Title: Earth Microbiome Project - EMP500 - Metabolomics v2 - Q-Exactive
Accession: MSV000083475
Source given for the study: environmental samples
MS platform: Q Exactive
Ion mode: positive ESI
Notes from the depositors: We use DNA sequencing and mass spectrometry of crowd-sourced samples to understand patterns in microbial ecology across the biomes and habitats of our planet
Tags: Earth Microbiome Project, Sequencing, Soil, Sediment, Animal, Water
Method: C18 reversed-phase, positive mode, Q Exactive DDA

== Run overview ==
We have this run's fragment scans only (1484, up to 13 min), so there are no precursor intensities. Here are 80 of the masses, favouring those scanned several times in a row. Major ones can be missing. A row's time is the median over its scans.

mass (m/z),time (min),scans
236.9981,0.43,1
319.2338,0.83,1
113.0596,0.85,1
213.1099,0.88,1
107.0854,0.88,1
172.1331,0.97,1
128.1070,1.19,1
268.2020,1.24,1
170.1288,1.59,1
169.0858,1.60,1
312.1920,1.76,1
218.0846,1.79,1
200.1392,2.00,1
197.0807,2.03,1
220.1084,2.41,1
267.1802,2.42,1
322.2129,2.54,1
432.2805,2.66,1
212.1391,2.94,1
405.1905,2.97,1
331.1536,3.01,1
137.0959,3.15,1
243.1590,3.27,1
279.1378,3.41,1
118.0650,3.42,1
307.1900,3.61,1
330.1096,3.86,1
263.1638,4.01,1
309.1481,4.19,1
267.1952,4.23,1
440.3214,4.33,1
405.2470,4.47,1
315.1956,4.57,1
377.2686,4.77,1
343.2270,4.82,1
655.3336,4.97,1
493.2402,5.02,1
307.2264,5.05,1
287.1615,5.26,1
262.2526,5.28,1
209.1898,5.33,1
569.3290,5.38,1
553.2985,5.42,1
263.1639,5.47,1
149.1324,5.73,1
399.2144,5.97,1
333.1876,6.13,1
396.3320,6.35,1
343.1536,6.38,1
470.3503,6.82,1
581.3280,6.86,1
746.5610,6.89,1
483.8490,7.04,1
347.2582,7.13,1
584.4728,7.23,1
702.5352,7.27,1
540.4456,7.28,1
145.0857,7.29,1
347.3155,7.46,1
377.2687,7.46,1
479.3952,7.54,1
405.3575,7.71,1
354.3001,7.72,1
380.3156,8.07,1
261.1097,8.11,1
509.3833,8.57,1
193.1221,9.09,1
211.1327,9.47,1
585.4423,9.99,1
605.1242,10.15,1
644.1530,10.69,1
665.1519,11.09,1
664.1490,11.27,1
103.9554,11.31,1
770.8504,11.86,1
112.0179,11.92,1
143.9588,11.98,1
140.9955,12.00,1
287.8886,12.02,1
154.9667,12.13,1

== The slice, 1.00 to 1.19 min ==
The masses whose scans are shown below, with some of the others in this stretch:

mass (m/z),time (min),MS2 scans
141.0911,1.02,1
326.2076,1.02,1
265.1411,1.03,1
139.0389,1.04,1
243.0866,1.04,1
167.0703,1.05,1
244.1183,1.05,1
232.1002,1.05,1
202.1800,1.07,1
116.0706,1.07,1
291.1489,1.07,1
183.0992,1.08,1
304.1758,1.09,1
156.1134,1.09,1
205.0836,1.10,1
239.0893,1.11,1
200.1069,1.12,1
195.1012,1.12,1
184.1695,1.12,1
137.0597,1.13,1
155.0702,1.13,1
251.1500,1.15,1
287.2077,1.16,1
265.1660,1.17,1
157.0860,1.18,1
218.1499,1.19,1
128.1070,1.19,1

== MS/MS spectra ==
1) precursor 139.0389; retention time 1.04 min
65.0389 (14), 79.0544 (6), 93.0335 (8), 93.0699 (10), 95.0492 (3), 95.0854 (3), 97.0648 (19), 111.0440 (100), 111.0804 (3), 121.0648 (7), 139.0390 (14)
Likely formula C7H6O3 ([M+H]+, ion C7H7O3+). Confidence 0.90.
Possible structures for C7H6O3 [M+H]+ (probability): COC1=CC(=O)C=CC1=O, p=12%; 4-methoxycyclohexa-3,5-diene-1,2-dione, COC1=CC(=O)C(=O)C=C1, p=9%; 3-methoxy-[1,2]benzoquinone, COC1=CC=CC(=O)C1=O, p=7%; 2-hydroxy-5-methylcyclohexa-2,5-diene-1,4-dione, CC1=CC(=O)C(O)=CC1=O, p=5%; 4-(hydroxymethyl)cyclohexa-3,5-diene-1,2-dione, O=C1C=CC(CO)=CC1=O, p=4%; not listed, p=63%
Peak formulas, by exact mass: 139.0390 = C7H7O3+ (precursor); 111.0440 = C6H7O2+ loss of CO; 93.0335 = C6H5O+ loss of CH2O2; 65.0389 = C5H5+ loss of C2H2O3

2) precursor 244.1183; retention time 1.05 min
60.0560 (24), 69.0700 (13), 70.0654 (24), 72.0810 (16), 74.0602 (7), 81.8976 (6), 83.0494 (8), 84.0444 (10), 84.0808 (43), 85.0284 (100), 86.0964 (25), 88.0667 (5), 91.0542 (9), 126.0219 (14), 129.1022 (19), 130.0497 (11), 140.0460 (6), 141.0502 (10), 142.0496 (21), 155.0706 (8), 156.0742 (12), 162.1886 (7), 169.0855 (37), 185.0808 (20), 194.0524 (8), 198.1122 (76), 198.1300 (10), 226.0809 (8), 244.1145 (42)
Best ion formula, uncertain: C11H18NO5+. Confidence 0.57. Class: Carboxylic acids and derivatives.
Peak formulas, by exact mass: 198.1122 = C10H16NO3+ loss of CH2O2; 185.0808 = C9H13O4+ loss of C2H5NO; 169.0855 = C9H13O3+ loss of C2H5NO2; 155.0706 = C8H11O3+ loss of C3H7NO2; 142.0496 = C6H8NO3+; 130.0497 = C5H8NO3+; 91.0542 = C7H7+; 86.0964 = C5H12N+; 85.0284 = C4H5O2+; 84.0808 = C5H10N+; 84.0444 = C4H6NO+; 83.0494 = C5H7O+; 74.0602 = C3H8NO+; 72.0810 = C4H10N+; 70.0654 = C4H8N+; 69.0700 = C5H9+

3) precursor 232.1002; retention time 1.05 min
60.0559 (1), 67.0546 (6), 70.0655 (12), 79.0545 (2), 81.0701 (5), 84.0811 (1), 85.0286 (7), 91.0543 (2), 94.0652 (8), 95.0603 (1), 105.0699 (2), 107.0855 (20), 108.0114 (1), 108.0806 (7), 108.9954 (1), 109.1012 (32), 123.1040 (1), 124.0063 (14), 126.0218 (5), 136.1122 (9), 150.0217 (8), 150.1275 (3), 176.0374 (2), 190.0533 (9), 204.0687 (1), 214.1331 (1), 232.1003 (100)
Best ion formula, uncertain: C10H18NO3S+. Confidence 0.55.
Peak formulas, by exact mass: 232.1003 = C10H18NO3S+ (precursor); 190.0533 = C7H12NO3S+ loss of C3H6; 176.0374 = C6H10NO3S+ loss of C4H8; 150.1275 = C10H16N+ loss of H2O3S; 150.0217 = C4H8NO3S+ loss of C6H10; 136.1122 = C9H14N+ loss of CH4O3S; 126.0218 = C2H8NO3S+; 124.0063 = C2H6NO3S+; 109.1012 = C8H13+; 108.0806 = C7H10N+; 108.0114 = C2H6NO2S+; 107.0855 = C8H11+; 105.0699 = C8H9+; 94.0652 = C6H8N+; 91.0543 = C7H7+; 85.0286 = C4H5O2+; 81.0701 = C6H9+; 79.0545 = C6H7+; 70.0655 = C4H8N+; 67.0546 = C5H7+

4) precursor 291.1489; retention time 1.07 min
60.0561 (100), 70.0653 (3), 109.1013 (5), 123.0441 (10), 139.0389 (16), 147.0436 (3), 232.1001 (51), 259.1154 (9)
Unknown.

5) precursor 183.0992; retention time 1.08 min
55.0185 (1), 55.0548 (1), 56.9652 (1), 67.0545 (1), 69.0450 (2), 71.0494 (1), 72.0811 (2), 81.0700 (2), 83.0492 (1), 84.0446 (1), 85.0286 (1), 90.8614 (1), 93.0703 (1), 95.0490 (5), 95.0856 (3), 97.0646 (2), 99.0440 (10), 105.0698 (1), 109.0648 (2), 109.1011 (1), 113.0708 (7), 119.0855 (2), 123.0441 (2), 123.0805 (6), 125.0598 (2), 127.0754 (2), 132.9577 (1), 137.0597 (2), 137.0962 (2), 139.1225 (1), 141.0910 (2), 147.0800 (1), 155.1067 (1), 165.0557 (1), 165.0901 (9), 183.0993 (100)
Best ion formula, uncertain: C8H16NaO3+. This ion alone may not settle the call. Confidence 0.63.
Peak formulas, by exact mass: 183.0993 = C8H16NaO3+ (precursor); 141.0910 = C8H13O2+; 127.0754 = C7H11O2+; 123.0805 = C8H11O+; 109.1011 = C8H13+; 109.0648 = C7H9O+; 105.0698 = C8H9+; 99.0440 = C5H7O2+; 97.0646 = C6H9O+; 95.0856 = C7H11+; 95.0490 = C6H7O+; 93.0703 = C7H9+; 85.0286 = C4H5O2+; 83.0492 = C5H7O+; 81.0700 = C6H9+; 71.0494 = C4H7O+; 67.0545 = C5H7+; 55.0548 = C4H7+; 55.0185 = C3H3O+

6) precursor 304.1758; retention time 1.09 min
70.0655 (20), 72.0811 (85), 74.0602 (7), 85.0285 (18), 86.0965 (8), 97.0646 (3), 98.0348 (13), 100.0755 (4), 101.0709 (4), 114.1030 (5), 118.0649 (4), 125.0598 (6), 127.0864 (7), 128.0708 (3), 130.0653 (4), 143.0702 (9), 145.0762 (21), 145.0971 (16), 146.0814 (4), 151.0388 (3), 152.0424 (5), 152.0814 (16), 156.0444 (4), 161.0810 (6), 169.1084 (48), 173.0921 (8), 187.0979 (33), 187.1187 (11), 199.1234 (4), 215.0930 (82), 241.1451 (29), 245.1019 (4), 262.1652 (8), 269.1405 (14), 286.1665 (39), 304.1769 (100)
Tentatively N=C(N)NCCCC1NC(=O)C(Cc2ccccc2)NC1=O or a related isomer (C15H21N5O2, [M+H]+). This scan alone may not settle the call. Confidence 0.56.
Peak formulas, by exact mass: 304.1769 = C15H22N5O2+ (precursor); 286.1665 = C15H20N5O+ loss of H2O; 269.1405 = C15H17N4O+ loss of H2O + NH3; 262.1652 = C13H20N5O+ loss of C2H2O; 241.1451 = C14H17N4+ loss of CH5NO2; 215.0930 = C11H11N4O+ loss of C4H11NO; 199.1234 = C13H15N2+; 187.1187 = C7H15N4O2+; 187.0979 = C10H11N4+; 169.1084 = C7H13N4O+; 156.0444 = C10H6NO+; 152.0814 = C7H10N3O+; 145.0971 = C6H13N2O2+; 145.0762 = C9H9N2+; 130.0653 = C9H8N+; 127.0864 = C6H11N2O+; 125.0598 = C7H9O2+; 118.0649 = C8H8N+; 114.1030 = C5H12N3+; 101.0709 = C4H9N2O+; 100.0755 = C5H10NO+; 98.0348 = C3H4N3O+; 86.0965 = C5H12N+; 85.0285 = C4H5O2+; 74.0602 = C3H8NO+; 72.0811 = C4H10N+; 70.0655 = C4H8N+

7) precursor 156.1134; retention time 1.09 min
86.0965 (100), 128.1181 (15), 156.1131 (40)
Likely formula C7H13N3O ([M+H]+, ion C7H14N3O+). Confidence 0.98.
Possible structures for C7H13N3O [M+H]+ (probability): 2-amino-4-butyl-1,4-dihydroimidazol-5-one, CCCCC1N=C(N)NC1=O, p=15%; 2-amino-4,4-diethyl-1H-imidazol-5-one, CCC1(CC)N=C(N)NC1=O, p=10%; 2-amino-4-(2-methylpropyl)-1,4-dihydroimidazol-5-one, CC(C)CC1N=C(N)NC1=O, p=5%; not listed, p=70%
Peak formulas, by exact mass: 156.1131 = C7H14N3O+ (precursor); 128.1181 = C6H14N3+ loss of CO; 86.0965 = C5H12N+ loss of C2H2N2O

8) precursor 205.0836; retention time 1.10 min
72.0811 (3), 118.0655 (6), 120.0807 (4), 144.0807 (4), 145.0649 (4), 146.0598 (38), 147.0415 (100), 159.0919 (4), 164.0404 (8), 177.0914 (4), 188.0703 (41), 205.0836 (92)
Best ion formula, uncertain: C10H14NaO3+. This scan alone may not settle the call. Confidence 0.82.
Peak formulas, by exact mass: 205.0836 = C10H14NaO3+ (precursor); 147.0415 = C7H8NaO2+ loss of C3H6O

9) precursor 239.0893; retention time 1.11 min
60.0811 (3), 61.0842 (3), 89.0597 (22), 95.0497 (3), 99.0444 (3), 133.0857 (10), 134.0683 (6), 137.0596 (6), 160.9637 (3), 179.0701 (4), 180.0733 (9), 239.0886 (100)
Fragments with one fitting formula: 133.0857 C6H13O3+, 99.0444 C5H7O2+, 89.0597 C4H9O2+, 60.0811 C3H10N+. Commonly read as 133.0857 (polyethylene glycol unit), 89.0597 (polyethylene glycol unit), though other structures fit.

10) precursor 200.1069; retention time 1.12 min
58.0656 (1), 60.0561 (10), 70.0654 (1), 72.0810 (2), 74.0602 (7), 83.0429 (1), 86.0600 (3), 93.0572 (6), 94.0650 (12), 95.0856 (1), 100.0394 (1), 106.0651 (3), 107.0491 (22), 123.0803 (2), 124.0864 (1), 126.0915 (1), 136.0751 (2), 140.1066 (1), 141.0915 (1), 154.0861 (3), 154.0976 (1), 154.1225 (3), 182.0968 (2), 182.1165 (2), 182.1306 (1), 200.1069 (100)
Likely formula C13H13NO ([M+H]+, ion C13H14NO+). Confidence 0.95.
Possible structures for C13H13NO [M+H]+ (probability): 4-(2-pyridin-2-ylethyl)phenol, Oc1ccc(CCc2ccccn2)cc1, p=18%; not listed, p=82%
Peak formulas, by exact mass: 200.1069 = C13H14NO+ (precursor); 182.0968 = C13H12N+ loss of H2O; 136.0751 = C8H10NO+ loss of C5H4; 123.0803 = C8H11O+ loss of C5H3N; 107.0491 = C7H7O+ loss of C6H7N; 106.0651 = C7H8N+ loss of C6H6O; 95.0856 = C7H11+; 94.0650 = C6H8N+; 93.0572 = C6H7N+•; 86.0600 = C4H8NO+; 74.0602 = C3H8NO+; 70.0654 = C4H8N+; 58.0656 = C3H8N+

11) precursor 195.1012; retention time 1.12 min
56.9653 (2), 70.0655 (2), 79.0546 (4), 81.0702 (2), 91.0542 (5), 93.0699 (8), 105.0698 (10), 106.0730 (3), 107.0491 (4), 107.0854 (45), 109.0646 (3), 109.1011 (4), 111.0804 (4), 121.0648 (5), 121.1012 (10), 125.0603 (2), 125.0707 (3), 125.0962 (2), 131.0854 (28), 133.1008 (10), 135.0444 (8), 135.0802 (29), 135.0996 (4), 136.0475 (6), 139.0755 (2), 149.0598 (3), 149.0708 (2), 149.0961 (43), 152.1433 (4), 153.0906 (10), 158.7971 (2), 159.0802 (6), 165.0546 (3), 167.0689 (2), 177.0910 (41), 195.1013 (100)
Likely formula C11H14O3 ([M+H]+, ion C11H15O3+). Confidence 0.87.
Possible structures for C11H14O3 [M+H]+ (probability): Galiellalactone, CC1C=C2C(=O)OC3CCC(C1)C23O, p=19%; Dehydrololiolide, (R)-, CC1(C)CC(=O)CC2(C)OC(=O)C=C12, p=6%; 4a,5-dimethyl-4,5,6,7-tetrahydroisochromene-1,3-dione, CC1CCC=C2C(=O)OC(=O)CC21C, p=4%; 8-methyl-2-oxatricyclo[6.3.0.01,5]undecane-3,9-dione, CC12CCC3CC(=O)OC31CCC2=O, p=3%; not listed, p=68%
Peak formulas, by exact mass: 195.1013 = C11H15O3+ (precursor); 177.0910 = C11H13O2+ loss of H2O; 165.0546 = C9H9O3+ loss of C2H6; 159.0802 = C11H11O+ loss of 2 H2O; 153.0906 = C9H13O2+ loss of C2H2O; 149.0961 = C10H13O+ loss of CH2O2; 149.0598 = C9H9O2+ loss of C2H6O; 139.0755 = C8H11O2+ loss of C3H4O; 135.0802 = C9H11O+ loss of C2H4O2; 135.0444 = C8H7O2+ loss of C3H8O; 133.1008 = C10H13+ loss of CH2O3; 131.0854 = C10H11+ loss of CH2O2 + H2O; 125.0962 = C8H13O+ loss of C3H2O2; 125.0603 = C7H9O2+ loss of C4H6O; 121.1012 = C9H13+ loss of C2H2O3; 121.0648 = C8H9O+ loss of C3H6O2; 111.0804 = C7H11O+ loss of C4H4O2; 109.1011 = C8H13+ loss of C3H2O3; 109.0646 = C7H9O+ loss of C4H6O2; 107.0854 = C8H11+ loss of C3H4O3; 107.0491 = C7H7O+ loss of C4H8O2; 105.0698 = C8H9+ loss of C3H6O3; 93.0699 = C7H9+; 91.0542 = C7H7+; 81.0702 = C6H9+; 79.0546 = C6H7+

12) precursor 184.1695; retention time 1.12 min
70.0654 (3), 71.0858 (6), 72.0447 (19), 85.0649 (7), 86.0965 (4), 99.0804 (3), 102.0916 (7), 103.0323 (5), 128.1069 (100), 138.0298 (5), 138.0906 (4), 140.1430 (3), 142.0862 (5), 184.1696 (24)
Likely formula C11H21NO ([M+H]+, ion C11H22NO+). Confidence 0.75.
Peak formulas, by exact mass: 184.1696 = C11H22NO+ (precursor); 128.1069 = C7H14NO+ loss of C4H8; 102.0916 = C5H12NO+ loss of C6H10; 85.0649 = C5H9O+ loss of C6H13N; 72.0447 = C3H6NO+; 71.0858 = C5H11+

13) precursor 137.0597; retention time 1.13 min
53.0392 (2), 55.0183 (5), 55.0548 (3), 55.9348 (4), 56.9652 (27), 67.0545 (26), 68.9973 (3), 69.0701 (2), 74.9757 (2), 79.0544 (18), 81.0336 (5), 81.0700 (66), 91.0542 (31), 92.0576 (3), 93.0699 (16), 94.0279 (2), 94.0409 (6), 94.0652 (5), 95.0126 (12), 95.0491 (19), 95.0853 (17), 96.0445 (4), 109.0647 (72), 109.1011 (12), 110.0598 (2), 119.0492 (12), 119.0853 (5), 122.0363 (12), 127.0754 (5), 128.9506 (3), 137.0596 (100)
Composition C8H9O2+; not identified further. Confidence 1.00.
Peak formulas, by exact mass: 137.0596 = C8H9O2+ (precursor); 122.0363 = C7H6O2+•; 119.0492 = C8H7O+ loss of H2O; 109.0647 = C7H9O+ loss of CO; 95.0491 = C6H7O+ loss of C2H2O; 95.0126 = C5H3O2+ loss of C3H6; 93.0699 = C7H9+ loss of CO2; 91.0542 = C7H7+ loss of CH2O2; 81.0700 = C6H9+ loss of C2O2; 81.0336 = C5H5O+ loss of C3H4O; 79.0544 = C6H7+ loss of C2H2O2; 68.9973 = C3HO2+ loss of C5H8; 67.0545 = C5H7+ loss of C3H2O2; 55.0183 = C3H3O+ loss of C5H6O

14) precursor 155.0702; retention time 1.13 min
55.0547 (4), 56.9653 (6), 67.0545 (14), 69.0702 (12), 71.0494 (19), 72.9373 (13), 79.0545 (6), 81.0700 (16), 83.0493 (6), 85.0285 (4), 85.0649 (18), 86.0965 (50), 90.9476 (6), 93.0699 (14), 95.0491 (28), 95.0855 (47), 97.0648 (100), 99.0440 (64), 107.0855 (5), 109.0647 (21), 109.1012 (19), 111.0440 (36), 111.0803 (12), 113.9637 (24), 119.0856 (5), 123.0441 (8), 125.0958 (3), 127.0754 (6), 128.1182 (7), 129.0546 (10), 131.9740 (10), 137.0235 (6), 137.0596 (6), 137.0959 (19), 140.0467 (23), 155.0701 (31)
Precursor loses CH2O2 to 109.0647, C2H4O2 to 95.0491, C2H2O3 to 81.0700, C3H2O3 to 69.0702. Fragments with one fitting formula: 129.0546 C6H9O3+, 127.0754 C7H11O2+, 123.0441 C7H7O2+, 111.0803 C7H11O+, 111.0440 C6H7O2+, 109.0647 C7H9O+, 107.0855 C8H11+, 99.0440 C5H7O2+, 97.0648 C6H9O+, 95.0855 C7H11+, 95.0491 C6H7O+, 93.0699 C7H9+, 85.0649 C5H9O+, 83.0493 C5H7O+, 81.0700 C6H9+, 79.0545 C6H7+, 71.0494 C4H7O+, 69.0702 C5H9+, 67.0545 C5H7+.

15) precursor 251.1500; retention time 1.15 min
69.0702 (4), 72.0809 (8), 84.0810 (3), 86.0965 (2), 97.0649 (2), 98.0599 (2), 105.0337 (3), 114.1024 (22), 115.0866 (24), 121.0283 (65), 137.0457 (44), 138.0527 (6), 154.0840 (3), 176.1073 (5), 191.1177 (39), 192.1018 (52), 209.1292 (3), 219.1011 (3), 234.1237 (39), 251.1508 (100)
Composition C12H19N4O2+; not identified further. Confidence 1.00.
Peak formulas, by exact mass: 251.1508 = C12H19N4O2+ (precursor); 234.1237 = C12H16N3O2+ loss of NH3; 192.1018 = C11H14NO2+ loss of CH5N3; 191.1177 = C11H15N2O+ loss of CH4N2O; 176.1073 = C11H14NO+ loss of CH5N3O; 137.0457 = C5H5N4O+; 121.0283 = C7H5O2+; 115.0866 = C5H11N2O+; 114.1024 = C5H12N3+; 105.0337 = C7H5O+; 84.0810 = C5H10N+; 72.0809 = C4H10N+; 69.0702 = C5H9+

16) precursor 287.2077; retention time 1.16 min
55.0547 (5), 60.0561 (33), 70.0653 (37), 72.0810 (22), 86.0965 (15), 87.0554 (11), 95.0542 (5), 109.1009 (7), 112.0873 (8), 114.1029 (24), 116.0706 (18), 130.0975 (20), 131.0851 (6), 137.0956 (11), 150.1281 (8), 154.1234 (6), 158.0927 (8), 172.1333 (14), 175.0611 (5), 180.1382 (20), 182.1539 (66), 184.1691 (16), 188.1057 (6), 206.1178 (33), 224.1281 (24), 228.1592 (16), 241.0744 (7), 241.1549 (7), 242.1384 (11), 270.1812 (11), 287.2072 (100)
Best ion formula, uncertain: C13H27N4O3+. This scan alone may not settle the call. Confidence 0.71.
Peak formulas, by exact mass: 287.2072 = C13H27N4O3+ (precursor); 270.1812 = C13H24N3O3+ loss of NH3; 241.1549 = C12H21N2O3+ loss of CH6N2; 228.1592 = C12H22NO3+ loss of CH5N3; 184.1691 = C11H22NO+; 182.1539 = C11H20NO+; 180.1382 = C11H18NO+; 172.1333 = C9H18NO2+; 158.0927 = C6H12N3O2+; 154.1234 = C9H16NO+; 150.1281 = C10H16N+; 137.0956 = C9H13O+; 131.0851 = C10H11+; 130.0975 = C5H12N3O+; 116.0706 = C5H10NO2+; 114.1029 = C5H12N3+; 112.0873 = C5H10N3+; 109.1009 = C8H13+; 87.0554 = C3H7N2O+; 86.0965 = C5H12N+; 72.0810 = C4H10N+; 70.0653 = C4H8N+; 55.0547 = C4H7+

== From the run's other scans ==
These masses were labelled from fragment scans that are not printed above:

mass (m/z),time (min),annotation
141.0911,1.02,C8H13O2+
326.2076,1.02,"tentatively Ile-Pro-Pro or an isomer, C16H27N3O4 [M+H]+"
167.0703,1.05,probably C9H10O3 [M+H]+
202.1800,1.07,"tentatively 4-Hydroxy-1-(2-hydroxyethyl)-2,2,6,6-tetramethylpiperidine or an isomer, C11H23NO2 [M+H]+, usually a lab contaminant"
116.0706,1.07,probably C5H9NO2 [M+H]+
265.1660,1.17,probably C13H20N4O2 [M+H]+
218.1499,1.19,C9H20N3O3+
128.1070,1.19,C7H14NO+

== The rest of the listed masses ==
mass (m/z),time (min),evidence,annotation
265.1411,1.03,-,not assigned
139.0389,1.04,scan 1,probably C7H6O3 [M+H]+
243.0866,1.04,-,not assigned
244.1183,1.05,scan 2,tentatively C11H18NO5+
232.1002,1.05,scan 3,tentatively C10H18NO3S+
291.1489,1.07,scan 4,not assigned
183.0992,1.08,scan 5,tentatively C8H16NaO3+
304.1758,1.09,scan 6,"tentatively N=C(N)NCCCC1NC(=O)C(Cc2ccccc2)NC1=O or an isomer, C15H21N5O2 [M+H]+"
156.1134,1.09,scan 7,probably C7H13N3O [M+H]+
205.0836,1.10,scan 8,tentatively C10H14NaO3+
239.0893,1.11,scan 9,not assigned
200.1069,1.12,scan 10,probably C13H13NO [M+H]+
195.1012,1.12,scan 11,probably C11H14O3 [M+H]+
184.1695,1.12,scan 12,probably C11H21NO [M+H]+
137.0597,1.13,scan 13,C8H9O2+
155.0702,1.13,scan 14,not assigned
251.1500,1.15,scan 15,C12H19N4O2+
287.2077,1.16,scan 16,tentatively C13H27N4O3+
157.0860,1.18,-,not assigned